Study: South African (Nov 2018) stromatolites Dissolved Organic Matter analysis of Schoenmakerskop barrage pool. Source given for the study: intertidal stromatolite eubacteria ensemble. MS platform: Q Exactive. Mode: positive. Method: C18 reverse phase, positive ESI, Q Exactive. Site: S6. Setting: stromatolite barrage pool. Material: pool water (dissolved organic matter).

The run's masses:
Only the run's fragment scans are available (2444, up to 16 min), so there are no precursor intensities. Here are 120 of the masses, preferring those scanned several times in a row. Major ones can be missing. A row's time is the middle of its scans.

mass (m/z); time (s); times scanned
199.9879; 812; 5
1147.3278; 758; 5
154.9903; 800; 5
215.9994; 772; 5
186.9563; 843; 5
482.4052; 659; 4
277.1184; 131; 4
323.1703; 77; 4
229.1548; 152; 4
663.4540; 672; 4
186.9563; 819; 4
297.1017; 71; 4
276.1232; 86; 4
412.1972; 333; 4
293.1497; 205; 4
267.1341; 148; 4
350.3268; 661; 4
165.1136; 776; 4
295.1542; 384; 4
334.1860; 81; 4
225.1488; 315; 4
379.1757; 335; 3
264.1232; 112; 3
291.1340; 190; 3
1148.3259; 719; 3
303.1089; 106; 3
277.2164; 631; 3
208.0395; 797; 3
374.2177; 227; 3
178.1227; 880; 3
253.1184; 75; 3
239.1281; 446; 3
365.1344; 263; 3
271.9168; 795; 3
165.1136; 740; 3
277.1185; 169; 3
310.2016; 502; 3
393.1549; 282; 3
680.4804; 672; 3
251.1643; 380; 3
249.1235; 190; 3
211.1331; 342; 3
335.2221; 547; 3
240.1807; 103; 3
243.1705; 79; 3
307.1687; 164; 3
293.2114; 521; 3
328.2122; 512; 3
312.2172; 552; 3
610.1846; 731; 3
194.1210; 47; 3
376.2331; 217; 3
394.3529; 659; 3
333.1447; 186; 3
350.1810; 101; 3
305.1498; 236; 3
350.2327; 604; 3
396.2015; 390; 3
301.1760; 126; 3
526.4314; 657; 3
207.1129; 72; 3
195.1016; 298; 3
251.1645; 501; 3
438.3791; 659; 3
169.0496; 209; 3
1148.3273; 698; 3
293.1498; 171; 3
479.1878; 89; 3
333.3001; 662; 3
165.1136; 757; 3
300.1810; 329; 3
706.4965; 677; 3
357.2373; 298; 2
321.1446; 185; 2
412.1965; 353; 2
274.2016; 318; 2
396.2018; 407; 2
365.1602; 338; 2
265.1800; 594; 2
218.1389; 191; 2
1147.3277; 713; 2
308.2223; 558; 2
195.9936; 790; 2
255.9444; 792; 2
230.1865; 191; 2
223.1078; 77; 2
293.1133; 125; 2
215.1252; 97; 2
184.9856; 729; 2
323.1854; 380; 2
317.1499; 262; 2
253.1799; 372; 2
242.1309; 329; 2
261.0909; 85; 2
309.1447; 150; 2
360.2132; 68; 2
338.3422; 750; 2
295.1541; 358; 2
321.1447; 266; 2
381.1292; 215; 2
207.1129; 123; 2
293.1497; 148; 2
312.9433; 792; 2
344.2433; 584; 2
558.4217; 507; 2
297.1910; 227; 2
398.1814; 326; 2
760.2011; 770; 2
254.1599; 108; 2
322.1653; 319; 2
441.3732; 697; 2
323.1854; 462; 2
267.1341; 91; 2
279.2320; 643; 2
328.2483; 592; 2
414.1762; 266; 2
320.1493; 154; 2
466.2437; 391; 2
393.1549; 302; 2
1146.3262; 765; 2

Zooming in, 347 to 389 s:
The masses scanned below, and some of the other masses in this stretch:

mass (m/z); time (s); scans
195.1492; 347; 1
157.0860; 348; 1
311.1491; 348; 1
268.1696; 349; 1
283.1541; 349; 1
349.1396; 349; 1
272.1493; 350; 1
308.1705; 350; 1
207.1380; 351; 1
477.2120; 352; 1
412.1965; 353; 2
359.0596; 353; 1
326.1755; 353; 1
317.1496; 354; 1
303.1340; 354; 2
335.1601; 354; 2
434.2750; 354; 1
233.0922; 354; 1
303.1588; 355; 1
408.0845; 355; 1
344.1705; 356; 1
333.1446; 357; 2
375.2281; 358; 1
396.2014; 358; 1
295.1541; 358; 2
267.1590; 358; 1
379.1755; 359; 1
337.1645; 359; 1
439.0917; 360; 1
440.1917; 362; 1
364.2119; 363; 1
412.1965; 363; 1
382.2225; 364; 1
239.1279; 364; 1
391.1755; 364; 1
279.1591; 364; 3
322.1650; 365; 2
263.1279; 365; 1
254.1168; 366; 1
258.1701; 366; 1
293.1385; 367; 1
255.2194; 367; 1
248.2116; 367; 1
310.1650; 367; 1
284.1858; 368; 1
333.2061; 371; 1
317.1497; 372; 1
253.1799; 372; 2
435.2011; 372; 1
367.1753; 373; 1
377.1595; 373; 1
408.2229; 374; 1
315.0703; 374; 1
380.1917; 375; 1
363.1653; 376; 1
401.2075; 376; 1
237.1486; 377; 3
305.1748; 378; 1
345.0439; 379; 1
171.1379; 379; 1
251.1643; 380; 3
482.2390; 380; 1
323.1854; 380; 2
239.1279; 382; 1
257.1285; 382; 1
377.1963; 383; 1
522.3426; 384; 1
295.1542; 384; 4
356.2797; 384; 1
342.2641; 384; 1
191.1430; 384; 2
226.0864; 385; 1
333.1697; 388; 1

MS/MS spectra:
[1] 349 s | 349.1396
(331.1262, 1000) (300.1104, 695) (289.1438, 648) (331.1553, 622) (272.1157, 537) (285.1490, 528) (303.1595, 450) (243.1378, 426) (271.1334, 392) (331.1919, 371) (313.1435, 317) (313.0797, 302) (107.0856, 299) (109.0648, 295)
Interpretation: Tentative composition C17H21N2O6+. The call may need more than this one scan. Confidence 0.55.
Assigned peaks:
- 107.0856 C8H11+
- 109.0648 C7H9O+
- 243.1378 C16H19O2+
- 272.1157 C15H16N2O3+•
- 300.1104 C16H16N2O4+•

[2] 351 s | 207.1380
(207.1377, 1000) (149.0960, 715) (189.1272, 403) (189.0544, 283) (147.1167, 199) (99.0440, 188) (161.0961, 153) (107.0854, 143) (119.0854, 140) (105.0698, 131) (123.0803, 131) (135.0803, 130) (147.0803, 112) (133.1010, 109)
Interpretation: C13H19O2+; most likely C13H18O2 as [M+H]+. No structure assigned. Confidence 0.79.
Candidates for C13H18O2 [M+H]+, with the chance of each:
- 4-Oxo-b-ionone, CC(=O)C=CC1=C(C)C(=O)CCC1(C)C: 0.07
- CC1=CCC2(O1)C(C)=CC(=O)CC2(C)C: 0.06
- 3,5,5-trimethyl-4-[(E)-3-oxobut-1-enyl]cyclohex-3-en-1-one, CC(=O)C=CC1=C(C)CC(=O)CC1(C)C: 0.05
- other: 0.82
Assigned peaks:
- 99.0440 C5H7O2+
- 105.0698 C8H9+
- 107.0854 C8H11+
- 119.0854 C9H11+ loss of C4H8O2
- 147.0803 C10H11O+ loss of C3H8O
- 147.1167 C11H15+ loss of C2H4O2
- 149.0960 C10H13O+ loss of C3H6O
- 161.0961 C11H13O+ loss of C2H6O
- 189.1272 C13H17O+ loss of H2O
- 207.1377 C13H19O2+ precursor

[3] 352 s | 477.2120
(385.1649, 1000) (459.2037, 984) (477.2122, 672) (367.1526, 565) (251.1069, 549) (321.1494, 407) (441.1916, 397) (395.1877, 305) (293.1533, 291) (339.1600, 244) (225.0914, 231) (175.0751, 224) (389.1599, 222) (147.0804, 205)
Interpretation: C25H33O9+; most likely C25H32O9 as [M+H]+. No structure assigned. Confidence 0.87.
Assigned peaks:
- 147.0804 C10H11O+
- 175.0751 C11H11O2+
- 225.0914 C15H13O2+
- 251.1069 C17H15O2+
- 293.1533 C20H21O2+
- 339.1600 C21H23O4+
- 367.1526 C22H23O5+
- 385.1649 C22H25O6+ loss of C3H8O3
- 389.1599 C21H25O7+ loss of C4H8O2
- 441.1916 C25H29O7+ loss of 2 H2O
- 477.2122 C25H33O9+ precursor

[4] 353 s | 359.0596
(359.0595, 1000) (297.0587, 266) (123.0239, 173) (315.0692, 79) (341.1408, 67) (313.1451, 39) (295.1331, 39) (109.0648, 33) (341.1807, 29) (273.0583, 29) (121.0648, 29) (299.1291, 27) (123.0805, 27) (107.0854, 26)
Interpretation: C18H13ClFN2O3+; most likely C18H12ClFN2O3 as [M+H]+. No structure assigned. This scan alone may not settle the call. Confidence 0.70.
Assigned peaks:
- 109.0648 C7H9O+
- 121.0648 C8H9O+
- 123.0239 C7H4FO+
- 273.0583 C15H11ClFN2+ loss of C3H2O3
- 297.0587 C17H11ClFN2+ loss of CH2O3
- 315.0692 C17H13ClFN2O+ loss of CO2
- 359.0595 C18H13ClFN2O3+ precursor

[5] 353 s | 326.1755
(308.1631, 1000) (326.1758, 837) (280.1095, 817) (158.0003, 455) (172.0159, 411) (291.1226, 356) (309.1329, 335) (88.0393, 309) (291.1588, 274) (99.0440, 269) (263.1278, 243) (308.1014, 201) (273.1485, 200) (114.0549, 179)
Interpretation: C20H24NO3+; most likely C20H23NO3 as [M+H]+. No structure assigned. Confidence 0.94.
Candidates for C20H23NO3 [M+H]+, with the chance of each:
- O=C(O)CN1CCC(C(O)(c2ccccc2)c2ccccc2)CC1 (in silico): 0.17
- other: 0.83
Assigned peaks:
- 88.0393 C3H6NO2+
- 99.0440 C5H7O2+
- 114.0549 C5H8NO2+
- 273.1485 C17H21O3+ loss of C3H3N
- 280.1095 C18H16O3+•
- 326.1758 C20H24NO3+ precursor

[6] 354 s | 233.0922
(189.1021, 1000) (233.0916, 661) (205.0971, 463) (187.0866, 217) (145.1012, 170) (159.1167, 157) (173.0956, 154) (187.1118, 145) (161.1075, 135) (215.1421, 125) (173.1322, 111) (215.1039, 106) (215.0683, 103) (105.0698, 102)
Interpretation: C12H13N2O3+; most likely C12H12N2O3 as [M+H]+. No structure assigned. Confidence 0.83.
Candidates for C12H12N2O3 [M+H]+, with the chance of each:
- 4,6,7-trimethyl-3-oxoquinoxaline-2-carboxylic acid, Cc1cc2nc(C(=O)O)c(=O)n(C)c2cc1C: 0.22
- 2-(6,7-dimethyl-3-oxo-4H-quinoxalin-2-yl)acetic acid, Cc1cc2nc(CC(=O)O)c(=O)[nH]c2cc1C: 0.07
- other: 0.71
Assigned peaks:
- 105.0698 C8H9+
- 145.1012 C11H13+ loss of CN2O3
- 161.1075 C10H13N2+ loss of C2O3
- 187.0866 C11H11N2O+ loss of CH2O2
- 189.1021 C11H13N2O+ loss of CO2
- 205.0971 C11H13N2O2+ loss of CO
- 233.0916 C12H13N2O3+ precursor

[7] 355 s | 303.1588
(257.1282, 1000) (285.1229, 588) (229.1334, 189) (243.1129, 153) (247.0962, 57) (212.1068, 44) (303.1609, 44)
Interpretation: Likely metal adduct ion. Confidence 0.69.

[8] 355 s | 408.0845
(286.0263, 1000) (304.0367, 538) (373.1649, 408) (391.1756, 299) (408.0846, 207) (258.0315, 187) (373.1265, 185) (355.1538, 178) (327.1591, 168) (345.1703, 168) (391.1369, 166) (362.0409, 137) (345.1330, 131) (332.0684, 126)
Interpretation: Tentatively CCOC(=O)c1c(COCC(=O)O)nc(C)c(C(=O)O)c1-c1ccccc1Cl or a related isomer (C19H18ClNO7, [M+H]+).

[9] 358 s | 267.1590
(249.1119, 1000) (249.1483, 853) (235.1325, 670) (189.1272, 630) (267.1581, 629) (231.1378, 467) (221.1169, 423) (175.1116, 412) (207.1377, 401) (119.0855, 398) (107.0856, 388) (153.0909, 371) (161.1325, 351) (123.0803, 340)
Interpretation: Ion formula C15H23O4+; adduct and structure open. Confidence 0.99.
Candidates for C15H22O4 [M+H]+, with the chance of each:
- COC12CCC(C)(CC3OC(=O)CC3C=CC1C)O2: 0.06
- 7-O-methylnigrosporolide, COC1C=CCCCC(C)OC(=O)C=CC(O)C=C1: 0.05
- other: 0.89
Assigned peaks:
- 107.0856 C8H11+
- 119.0855 C9H11+
- 153.0909 C9H13O2+
- 161.1325 C12H17+
- 175.1116 C12H15O+ loss of C3H8O3
- 189.1272 C13H17O+ loss of C2H6O3
- 207.1377 C13H19O2+ loss of C2H4O2
- 221.1169 C13H17O3+ loss of C2H6O
- 231.1378 C15H19O2+ loss of 2 H2O
- 235.1325 C14H19O3+ loss of CH4O
- 249.1483 C15H21O3+ loss of H2O
- 267.1581 C15H23O4+ precursor

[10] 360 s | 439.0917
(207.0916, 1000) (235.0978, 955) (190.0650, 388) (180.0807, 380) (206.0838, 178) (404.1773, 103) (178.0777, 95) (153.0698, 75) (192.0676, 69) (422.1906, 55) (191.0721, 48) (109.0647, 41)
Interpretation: Ranked ion formulas (unconfirmed): C17H19N4O8S+ 0.41.

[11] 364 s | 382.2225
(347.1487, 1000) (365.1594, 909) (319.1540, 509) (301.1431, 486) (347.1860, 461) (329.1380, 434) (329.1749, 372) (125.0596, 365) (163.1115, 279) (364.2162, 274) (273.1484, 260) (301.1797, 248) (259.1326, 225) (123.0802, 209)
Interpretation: C20H32NO6+; most likely C20H28O6 as [M+NH4]+. No structure assigned. Confidence 0.77.
Assigned peaks:
- 125.0596 C7H9O2+
- 163.1115 C11H15O+
- 273.1484 C17H21O3+
- 301.1431 C18H21O4+
- 301.1797 C19H25O3+
- 319.1540 C18H23O5+
- 329.1749 C20H25O4+ loss of 2 H2O + NH3
- 347.1860 C20H27O5+ loss of H2O + NH3

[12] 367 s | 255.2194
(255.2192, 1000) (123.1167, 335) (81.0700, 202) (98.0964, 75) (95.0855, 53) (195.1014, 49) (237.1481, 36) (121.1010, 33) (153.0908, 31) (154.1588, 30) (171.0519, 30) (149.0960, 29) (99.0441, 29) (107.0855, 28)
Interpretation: By mass alone: 154.1588 C10H20N+, 98.0964 C6H12N+.

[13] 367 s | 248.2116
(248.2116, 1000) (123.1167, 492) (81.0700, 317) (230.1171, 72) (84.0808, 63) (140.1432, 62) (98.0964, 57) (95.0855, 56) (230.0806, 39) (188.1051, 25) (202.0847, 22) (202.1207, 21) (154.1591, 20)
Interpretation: C15H26N3+; most likely C15H25N3 as [M+H]+. No structure assigned. Confidence 0.82.
Assigned peaks:
- 81.0700 C6H9+
- 84.0808 C5H10N+
- 95.0855 C7H11+
- 98.0964 C6H12N+
- 123.1167 C9H15+
- 140.1432 C9H18N+
- 154.1591 C10H20N+ loss of C5H6N2
- 248.2116 C15H26N3+ precursor

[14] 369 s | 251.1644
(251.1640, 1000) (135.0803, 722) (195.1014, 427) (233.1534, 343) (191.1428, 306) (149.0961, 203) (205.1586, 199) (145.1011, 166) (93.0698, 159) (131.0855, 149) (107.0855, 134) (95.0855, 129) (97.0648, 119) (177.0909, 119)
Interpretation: C15H23O3+; most likely C15H22O3 as [M+H]+. No structure assigned. Confidence 0.75.
Assigned peaks:
- 93.0698 C7H9+
- 95.0855 C7H11+
- 97.0648 C6H9O+
- 107.0855 C8H11+
- 131.0855 C10H11+
- 145.1011 C11H13+
- 149.0961 C10H13O+
- 177.0909 C11H13O2+ loss of C4H10O
- 191.1428 C13H19O+ loss of C2H4O2
- 195.1014 C11H15O3+ loss of C4H8
- 205.1586 C14H21O+ loss of CH2O2
- 233.1534 C15H21O2+ loss of H2O
- 251.1640 C15H23O3+ precursor

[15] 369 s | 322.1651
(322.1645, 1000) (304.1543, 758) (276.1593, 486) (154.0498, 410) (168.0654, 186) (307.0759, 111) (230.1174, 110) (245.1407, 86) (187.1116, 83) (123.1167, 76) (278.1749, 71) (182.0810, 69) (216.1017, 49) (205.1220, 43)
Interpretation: C17H24NO5+; most likely C17H23NO5 as [M+H]+. No structure assigned. Confidence 0.99.
Assigned peaks:
- 123.1167 C9H15+
- 154.0498 C7H8NO3+
- 168.0654 C8H10NO3+
- 182.0810 C9H12NO3+
- 187.1116 C13H15O+
- 205.1220 C13H17O2+
- 216.1017 C13H14NO2+
- 230.1174 C14H16NO2+ loss of C3H8O3
- 245.1407 C15H19NO2+•
- 276.1593 C16H22NO3+ loss of CH2O2
- 278.1749 C16H24NO3+ loss of CO2
- 304.1543 C17H22NO4+ loss of H2O
- 322.1645 C17H24NO5+ precursor

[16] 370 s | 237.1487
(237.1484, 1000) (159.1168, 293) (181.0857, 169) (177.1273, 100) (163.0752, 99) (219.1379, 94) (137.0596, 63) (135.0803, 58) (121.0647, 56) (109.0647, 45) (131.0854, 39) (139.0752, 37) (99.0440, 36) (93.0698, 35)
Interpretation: C14H21O3+; most likely C14H20O3 as [M+H]+. No structure assigned. Confidence 0.90.
Assigned peaks:
- 93.0698 C7H9+
- 99.0440 C5H7O2+
- 109.0647 C7H9O+
- 121.0647 C8H9O+
- 131.0854 C10H11+
- 137.0596 C8H9O2+
- 139.0752 C8H11O2+ loss of C6H10O
- 159.1168 C12H15+ loss of C2H6O3
- 163.0752 C10H11O2+ loss of C4H10O
- 177.1273 C12H17O+ loss of C2H4O2
- 181.0857 C10H13O3+ loss of C4H8
- 219.1379 C14H19O2+ loss of H2O
- 237.1484 C14H21O3+ precursor

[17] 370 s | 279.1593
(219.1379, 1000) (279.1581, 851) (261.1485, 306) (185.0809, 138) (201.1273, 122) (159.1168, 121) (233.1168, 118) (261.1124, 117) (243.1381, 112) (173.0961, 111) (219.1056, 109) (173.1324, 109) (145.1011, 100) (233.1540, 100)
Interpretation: Ion formula C16H23O4+; adduct and structure open. Confidence 1.00.
Assigned peaks:
- 145.1011 C11H13+
- 159.1168 C12H15+
- 173.0961 C12H13O+
- 173.1324 C13H17+
- 185.0809 C9H13O4+ loss of C7H10
- 201.1273 C14H17O+ loss of C2H6O3
- 219.1379 C14H19O2+ loss of C2H4O2
- 233.1168 C14H17O3+ loss of C2H6O
- 233.1540 C15H21O2+ loss of CH2O2
- 243.1381 C16H19O2+ loss of 2 H2O
- 261.1485 C16H21O3+ loss of H2O
- 279.1581 C16H23O4+ precursor

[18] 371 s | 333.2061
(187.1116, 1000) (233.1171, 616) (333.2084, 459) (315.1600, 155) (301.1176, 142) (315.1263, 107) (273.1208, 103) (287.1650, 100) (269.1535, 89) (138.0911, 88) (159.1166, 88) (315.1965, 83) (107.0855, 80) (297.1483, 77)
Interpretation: Ion formula C20H29O4+; adduct and structure open. Confidence 0.99.
Assigned peaks:
- 107.0855 C8H11+
- 159.1166 C12H15+
- 187.1116 C13H15O+
- 233.1171 C14H17O3+
- 269.1535 C18H21O2+
- 287.1650 C18H23O3+ loss of C2H6O
- 333.2084 C20H29O4+ precursor

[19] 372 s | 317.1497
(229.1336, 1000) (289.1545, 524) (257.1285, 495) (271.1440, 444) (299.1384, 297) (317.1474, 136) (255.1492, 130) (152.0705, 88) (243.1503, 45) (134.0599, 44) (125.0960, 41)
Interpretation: C17H21N2O4+; most likely C17H20N2O4 as [M+H]+. No structure assigned. Confidence 0.86. Class: Tetrapyrroles and derivatives.
Candidates for C17H20N2O4 [M+H]+, with the chance of each:
- CCC1=C(C)C(=O)NC1=Cc1[nH]c(C=O)c(CCC(=O)O)c1C (in silico): 0.11
- CCC1=C(C)C(=Cc2[nH]c(C=O)c(CCC(=O)O)c2C)NC1=O (in silico): 0.05
- other: 0.84
Assigned peaks:
- 125.0960 C8H13O+
- 134.0599 C8H8NO+
- 152.0705 C8H10NO2+
- 229.1336 C14H17N2O+ loss of C3H4O3
- 255.1492 C16H19N2O+ loss of CH2O3
- 257.1285 C15H17N2O2+ loss of C2H4O2
- 271.1440 C16H19N2O2+ loss of CH2O2
- 289.1545 C16H21N2O3+ loss of CO
- 299.1384 C17H19N2O3+ loss of H2O
- 317.1474 C17H21N2O4+ precursor

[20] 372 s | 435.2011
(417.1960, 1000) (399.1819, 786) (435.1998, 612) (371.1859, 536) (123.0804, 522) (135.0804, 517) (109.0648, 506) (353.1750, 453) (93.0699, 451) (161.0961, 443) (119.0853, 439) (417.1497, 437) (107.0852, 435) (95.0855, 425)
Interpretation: Tentative composition C23H31O8+. Confidence 0.60.
Assigned peaks:
- 93.0699 C7H9+
- 95.0855 C7H11+
- 107.0852 C8H11+
- 109.0648 C7H9O+
- 119.0853 C9H11+
- 161.0961 C11H13O+
- 353.1750 C22H25O4+
- 371.1859 C22H27O5+ loss of CH2O2 + H2O
- 435.1998 C23H31O8+ precursor

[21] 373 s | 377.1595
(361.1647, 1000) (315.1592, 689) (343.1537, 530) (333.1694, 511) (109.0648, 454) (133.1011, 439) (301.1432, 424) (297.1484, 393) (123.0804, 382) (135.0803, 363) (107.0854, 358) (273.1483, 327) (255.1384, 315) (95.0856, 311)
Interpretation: Ion formula C20H25O7+; adduct and structure open. Confidence 1.00.
Assigned peaks:
- 95.0856 C7H11+
- 107.0854 C8H11+
- 109.0648 C7H9O+
- 255.1384 C17H19O2+
- 273.1483 C17H21O3+
- 297.1484 C19H21O3+ loss of CH4O4
- 301.1432 C18H21O4+ loss of C2H4O3
- 315.1592 C19H23O4+ loss of CH2O3
- 333.1694 C19H25O5+ loss of CO2

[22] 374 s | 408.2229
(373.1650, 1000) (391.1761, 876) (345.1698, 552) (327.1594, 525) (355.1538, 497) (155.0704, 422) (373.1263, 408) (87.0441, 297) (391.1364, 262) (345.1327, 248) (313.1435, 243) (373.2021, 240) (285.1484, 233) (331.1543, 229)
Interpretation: Ion formula C18H34NO9+; adduct and structure open. This scan alone may not settle the call. Some main peaks are unassigned, so the spectrum may be mixed.

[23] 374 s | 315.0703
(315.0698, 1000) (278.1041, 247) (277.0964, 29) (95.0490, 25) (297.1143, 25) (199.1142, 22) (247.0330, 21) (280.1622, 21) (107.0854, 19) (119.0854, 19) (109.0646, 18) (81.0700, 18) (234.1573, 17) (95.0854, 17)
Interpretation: By mass alone: 119.0854 C9H11+, 109.0646 C7H9O+, 107.0854 C8H11+, 95.0854 C7H11+, 95.0490 C6H7O+, 81.0700 C6H9+.

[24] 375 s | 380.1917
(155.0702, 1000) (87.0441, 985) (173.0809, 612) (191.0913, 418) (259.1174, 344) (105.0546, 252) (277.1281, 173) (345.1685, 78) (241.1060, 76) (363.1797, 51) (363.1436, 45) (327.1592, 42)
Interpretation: [M+NH4]+ of C16H26O9, probably CC(O)CC(=O)OC(C)CC(=O)OC(C)CC(=O)OC(C)CC(=O)O. Confidence 0.71. Class: Carboxylic acids and derivatives.
Candidates for C16H26O9 [M+NH4]+, with the chance of each:
- CC(O)CC(=O)OC(C)CC(=O)OC(C)CC(=O)OC(C)CC(=O)O: 0.71
- other: 0.29
Assigned peaks:
- 87.0441 C4H7O2+
- 105.0546 C4H9O3+
- 155.0702 C8H11O3+
- 173.0809 C8H13O4+
- 191.0913 C8H15O5+
- 259.1174 C12H19O6+
- 277.1281 C12H21O7+

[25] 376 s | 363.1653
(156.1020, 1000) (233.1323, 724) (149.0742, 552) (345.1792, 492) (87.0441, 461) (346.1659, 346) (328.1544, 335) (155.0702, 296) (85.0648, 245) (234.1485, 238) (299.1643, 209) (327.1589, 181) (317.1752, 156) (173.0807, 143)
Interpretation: C16H27O9+; most likely C16H26O9 as [M+H]+. No structure assigned. Some main peaks are unassigned, so the spectrum may be mixed.

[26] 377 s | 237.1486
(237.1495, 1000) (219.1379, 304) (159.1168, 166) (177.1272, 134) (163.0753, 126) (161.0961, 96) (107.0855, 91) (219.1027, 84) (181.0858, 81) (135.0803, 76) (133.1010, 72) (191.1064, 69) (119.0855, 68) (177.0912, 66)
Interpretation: C14H21O3+; most likely C14H20O3 as [M+H]+. No structure assigned. Confidence 0.88.
Assigned peaks:
- 107.0855 C8H11+
- 119.0855 C9H11+
- 159.1168 C12H15+ loss of C2H6O3
- 161.0961 C11H13O+ loss of C3H8O2
- 163.0753 C10H11O2+ loss of C4H10O
- 177.0912 C11H13O2+ loss of C3H8O
- 177.1272 C12H17O+ loss of C2H4O2
- 181.0858 C10H13O3+ loss of C4H8
- 191.1064 C12H15O2+ loss of C2H6O
- 219.1379 C14H19O2+ loss of H2O
- 237.1495 C14H21O3+ precursor

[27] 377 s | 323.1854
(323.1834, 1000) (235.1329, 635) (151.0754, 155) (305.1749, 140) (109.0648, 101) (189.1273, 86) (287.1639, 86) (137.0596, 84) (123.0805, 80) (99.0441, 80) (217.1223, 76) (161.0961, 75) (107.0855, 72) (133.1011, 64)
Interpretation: Ion formula C18H27O5+; adduct and structure open. Confidence 1.00.
Assigned peaks:
- 99.0441 C5H7O2+
- 107.0855 C8H11+
- 109.0648 C7H9O+
- 137.0596 C8H9O2+
- 151.0754 C9H11O2+
- 161.0961 C11H13O+
- 189.1273 C13H17O+
- 217.1223 C14H17O2+
- 235.1329 C14H19O3+ loss of C4H8O2
- 287.1639 C18H23O3+ loss of 2 H2O
- 305.1749 C18H25O4+ loss of H2O
- 323.1834 C18H27O5+ precursor

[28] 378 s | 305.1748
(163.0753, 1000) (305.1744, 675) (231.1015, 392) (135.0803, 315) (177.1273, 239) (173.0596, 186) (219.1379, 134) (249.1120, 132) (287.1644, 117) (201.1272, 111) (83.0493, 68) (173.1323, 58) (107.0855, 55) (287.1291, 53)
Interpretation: Ion formula C18H25O4+; adduct and structure open. Confidence 0.99.
Assigned peaks:
- 83.0493 C5H7O+
- 107.0855 C8H11+
- 163.0753 C10H11O2+
- 173.0596 C11H9O2+
- 173.1323 C13H17+
- 177.1273 C12H17O+
- 201.1272 C14H17O+
- 219.1379 C14H19O2+ loss of C4H6O2
- 231.1015 C14H15O3+ loss of C4H10O
- 249.1120 C14H17O4+ loss of C4H8
- 287.1644 C18H23O3+ loss of H2O
- 305.1744 C18H25O4+ precursor

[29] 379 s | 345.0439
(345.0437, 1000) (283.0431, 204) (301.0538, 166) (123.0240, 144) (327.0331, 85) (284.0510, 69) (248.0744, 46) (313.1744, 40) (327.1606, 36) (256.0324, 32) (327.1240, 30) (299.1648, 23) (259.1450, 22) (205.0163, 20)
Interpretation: C17H11ClFN2O3+; most likely C17H10ClFN2O3 as [M+H]+. No structure assigned. Confidence 0.73.
Candidates for C17H10ClFN2O3 [M+H]+, with the chance of each:
- O=C(c1ccccc1F)c1cc(Cl)ccc1-n1cncc1C(=O)O (in silico): 0.06
- O=C(c1ccccc1F)c1cc(Cl)ccc1-n1ccnc1C(=O)O (in silico): 0.05
- other: 0.89
Assigned peaks:
- 123.0240 C7H4FO+
- 205.0163 C10H6ClN2O+
- 248.0744 C16H9FN2+•
- 256.0324 C15H8ClFN+ loss of C2H3NO3
- 283.0431 C16H9ClFN2+ loss of CH2O3
- 284.0510 C16H10ClFN2+•
- 301.0538 C16H11ClFN2O+ loss of CO2
- 327.0331 C17H9ClFN2O2+ loss of H2O
- 345.0437 C17H11ClFN2O3+ precursor

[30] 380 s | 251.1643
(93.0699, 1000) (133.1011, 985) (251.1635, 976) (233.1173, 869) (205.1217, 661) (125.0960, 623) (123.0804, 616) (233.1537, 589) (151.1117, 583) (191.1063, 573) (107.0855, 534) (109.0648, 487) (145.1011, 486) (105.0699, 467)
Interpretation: C15H23O3+; most likely C15H22O3 as [M+H]+. No structure assigned. Confidence 0.82.
Assigned peaks:
- 93.0699 C7H9+
- 105.0699 C8H9+
- 107.0855 C8H11+
- 109.0648 C7H9O+
- 125.0960 C8H13O+
- 145.1011 C11H13+
- 151.1117 C10H15O+
- 191.1063 C12H15O2+ loss of C3H8O
- 205.1217 C13H17O2+ loss of C2H6O
- 233.1537 C15H21O2+ loss of H2O
- 251.1635 C15H23O3+ precursor

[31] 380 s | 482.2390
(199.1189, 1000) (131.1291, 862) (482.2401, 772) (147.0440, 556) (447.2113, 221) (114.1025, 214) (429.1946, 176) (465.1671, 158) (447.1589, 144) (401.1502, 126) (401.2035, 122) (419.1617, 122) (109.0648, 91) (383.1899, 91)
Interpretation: Ion formula C24H36NO9+; adduct and structure open. This scan alone may not settle the call.

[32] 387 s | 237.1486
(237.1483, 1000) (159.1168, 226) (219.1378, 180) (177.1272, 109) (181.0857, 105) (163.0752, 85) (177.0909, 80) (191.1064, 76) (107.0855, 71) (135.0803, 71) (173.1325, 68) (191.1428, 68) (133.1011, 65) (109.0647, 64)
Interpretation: C14H21O3+; most likely C14H20O3 as [M+H]+. No structure assigned. Confidence 0.89.
Assigned peaks:
- 107.0855 C8H11+
- 109.0647 C7H9O+
- 159.1168 C12H15+ loss of C2H6O3
- 163.0752 C10H11O2+ loss of C4H10O
- 173.1325 C13H17+ loss of CH2O2 + H2O
- 177.0909 C11H13O2+ loss of C3H8O
- 177.1272 C12H17O+ loss of C2H4O2
- 181.0857 C10H13O3+ loss of C4H8
- 191.1064 C12H15O2+ loss of C2H6O
- 191.1428 C13H19O+ loss of CH2O2
- 219.1378 C14H19O2+ loss of H2O
- 237.1483 C14H21O3+ precursor

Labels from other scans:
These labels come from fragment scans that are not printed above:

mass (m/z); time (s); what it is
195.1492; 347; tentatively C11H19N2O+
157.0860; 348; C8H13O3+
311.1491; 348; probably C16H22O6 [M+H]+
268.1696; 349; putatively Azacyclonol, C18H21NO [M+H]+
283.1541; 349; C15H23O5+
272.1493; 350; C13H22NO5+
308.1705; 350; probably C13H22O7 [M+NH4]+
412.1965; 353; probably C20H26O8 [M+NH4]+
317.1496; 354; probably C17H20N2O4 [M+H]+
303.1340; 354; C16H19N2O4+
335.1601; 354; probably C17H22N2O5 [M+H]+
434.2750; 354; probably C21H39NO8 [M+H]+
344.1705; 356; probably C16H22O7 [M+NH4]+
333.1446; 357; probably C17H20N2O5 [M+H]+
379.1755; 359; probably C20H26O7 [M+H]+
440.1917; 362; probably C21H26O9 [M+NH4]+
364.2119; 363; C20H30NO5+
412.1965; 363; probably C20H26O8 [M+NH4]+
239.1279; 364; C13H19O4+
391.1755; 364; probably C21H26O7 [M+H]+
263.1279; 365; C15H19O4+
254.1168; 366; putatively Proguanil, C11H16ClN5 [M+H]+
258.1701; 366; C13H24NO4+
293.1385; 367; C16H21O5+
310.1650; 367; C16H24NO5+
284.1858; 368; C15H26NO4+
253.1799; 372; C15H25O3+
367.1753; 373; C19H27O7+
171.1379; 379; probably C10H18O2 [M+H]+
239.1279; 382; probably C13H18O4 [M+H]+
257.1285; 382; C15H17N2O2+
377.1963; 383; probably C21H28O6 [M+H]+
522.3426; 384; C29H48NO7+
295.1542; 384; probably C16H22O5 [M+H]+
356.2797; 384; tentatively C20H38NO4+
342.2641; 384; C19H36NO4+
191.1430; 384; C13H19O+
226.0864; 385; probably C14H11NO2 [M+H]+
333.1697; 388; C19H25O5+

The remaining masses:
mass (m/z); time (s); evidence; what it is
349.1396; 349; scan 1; tentatively C17H21N2O6+
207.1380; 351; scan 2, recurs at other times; probably C13H18O2 [M+H]+ (perhaps background, or a peak's tail)
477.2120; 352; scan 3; probably C25H32O9 [M+H]+
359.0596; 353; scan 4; probably C18H12ClFN2O3 [M+H]+
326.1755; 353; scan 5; probably C20H23NO3 [M+H]+
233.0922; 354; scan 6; probably C12H12N2O3 [M+H]+
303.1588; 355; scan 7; probably a metal adduct ion
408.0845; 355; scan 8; tentatively CCOC(=O)c1c(COCC(=O)O)nc(C)c(C(=O)O)c1-c1ccccc1Cl or an isomer, C19H18ClNO7 [M+H]+
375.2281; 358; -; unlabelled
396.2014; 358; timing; probably [M+NH4]+ of the molecule that gives 379.1755 (C20H26O7)
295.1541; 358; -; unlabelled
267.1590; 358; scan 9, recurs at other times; C15H23O4+ (perhaps background, or a peak's tail)
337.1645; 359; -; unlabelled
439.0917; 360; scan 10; unlabelled
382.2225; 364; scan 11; probably C20H28O6 [M+NH4]+
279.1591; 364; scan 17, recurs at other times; C16H23O4+ (perhaps background, or a peak's tail)
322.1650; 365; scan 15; probably C17H23NO5 [M+H]+
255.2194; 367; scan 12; unlabelled
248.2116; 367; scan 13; probably C15H25N3 [M+H]+
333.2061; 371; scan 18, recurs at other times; C20H29O4+ (perhaps background, or a peak's tail)
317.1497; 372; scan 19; probably C17H20N2O4 [M+H]+
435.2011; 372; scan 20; tentatively C23H31O8+
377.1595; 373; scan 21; C20H25O7+
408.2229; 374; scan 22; probably C18H34NO9+ (the spectrum may be mixed)
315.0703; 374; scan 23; unlabelled
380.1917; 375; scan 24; likely CC(O)CC(=O)OC(C)CC(=O)OC(C)CC(=O)OC(C)CC(=O)O, C16H26O9 [M+NH4]+
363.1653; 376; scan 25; probably C16H26O9 [M+H]+ (the spectrum may be mixed)
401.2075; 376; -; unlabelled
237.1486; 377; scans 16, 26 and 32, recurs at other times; probably C14H20O3 [M+H]+ (perhaps background, or a peak's tail)
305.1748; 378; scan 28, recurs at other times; C18H25O4+ (perhaps background, or a peak's tail)
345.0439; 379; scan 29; probably C17H10ClFN2O3 [M+H]+
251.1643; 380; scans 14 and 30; probably C15H22O3 [M+H]+
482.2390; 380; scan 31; probably C24H36NO9+
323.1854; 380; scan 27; C18H27O5+

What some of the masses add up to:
- At 359 s, 2 masses probably come from one molecule, C20H26O7: 379.1755 [M+H]+ and 396.2014 [M+NH4]+.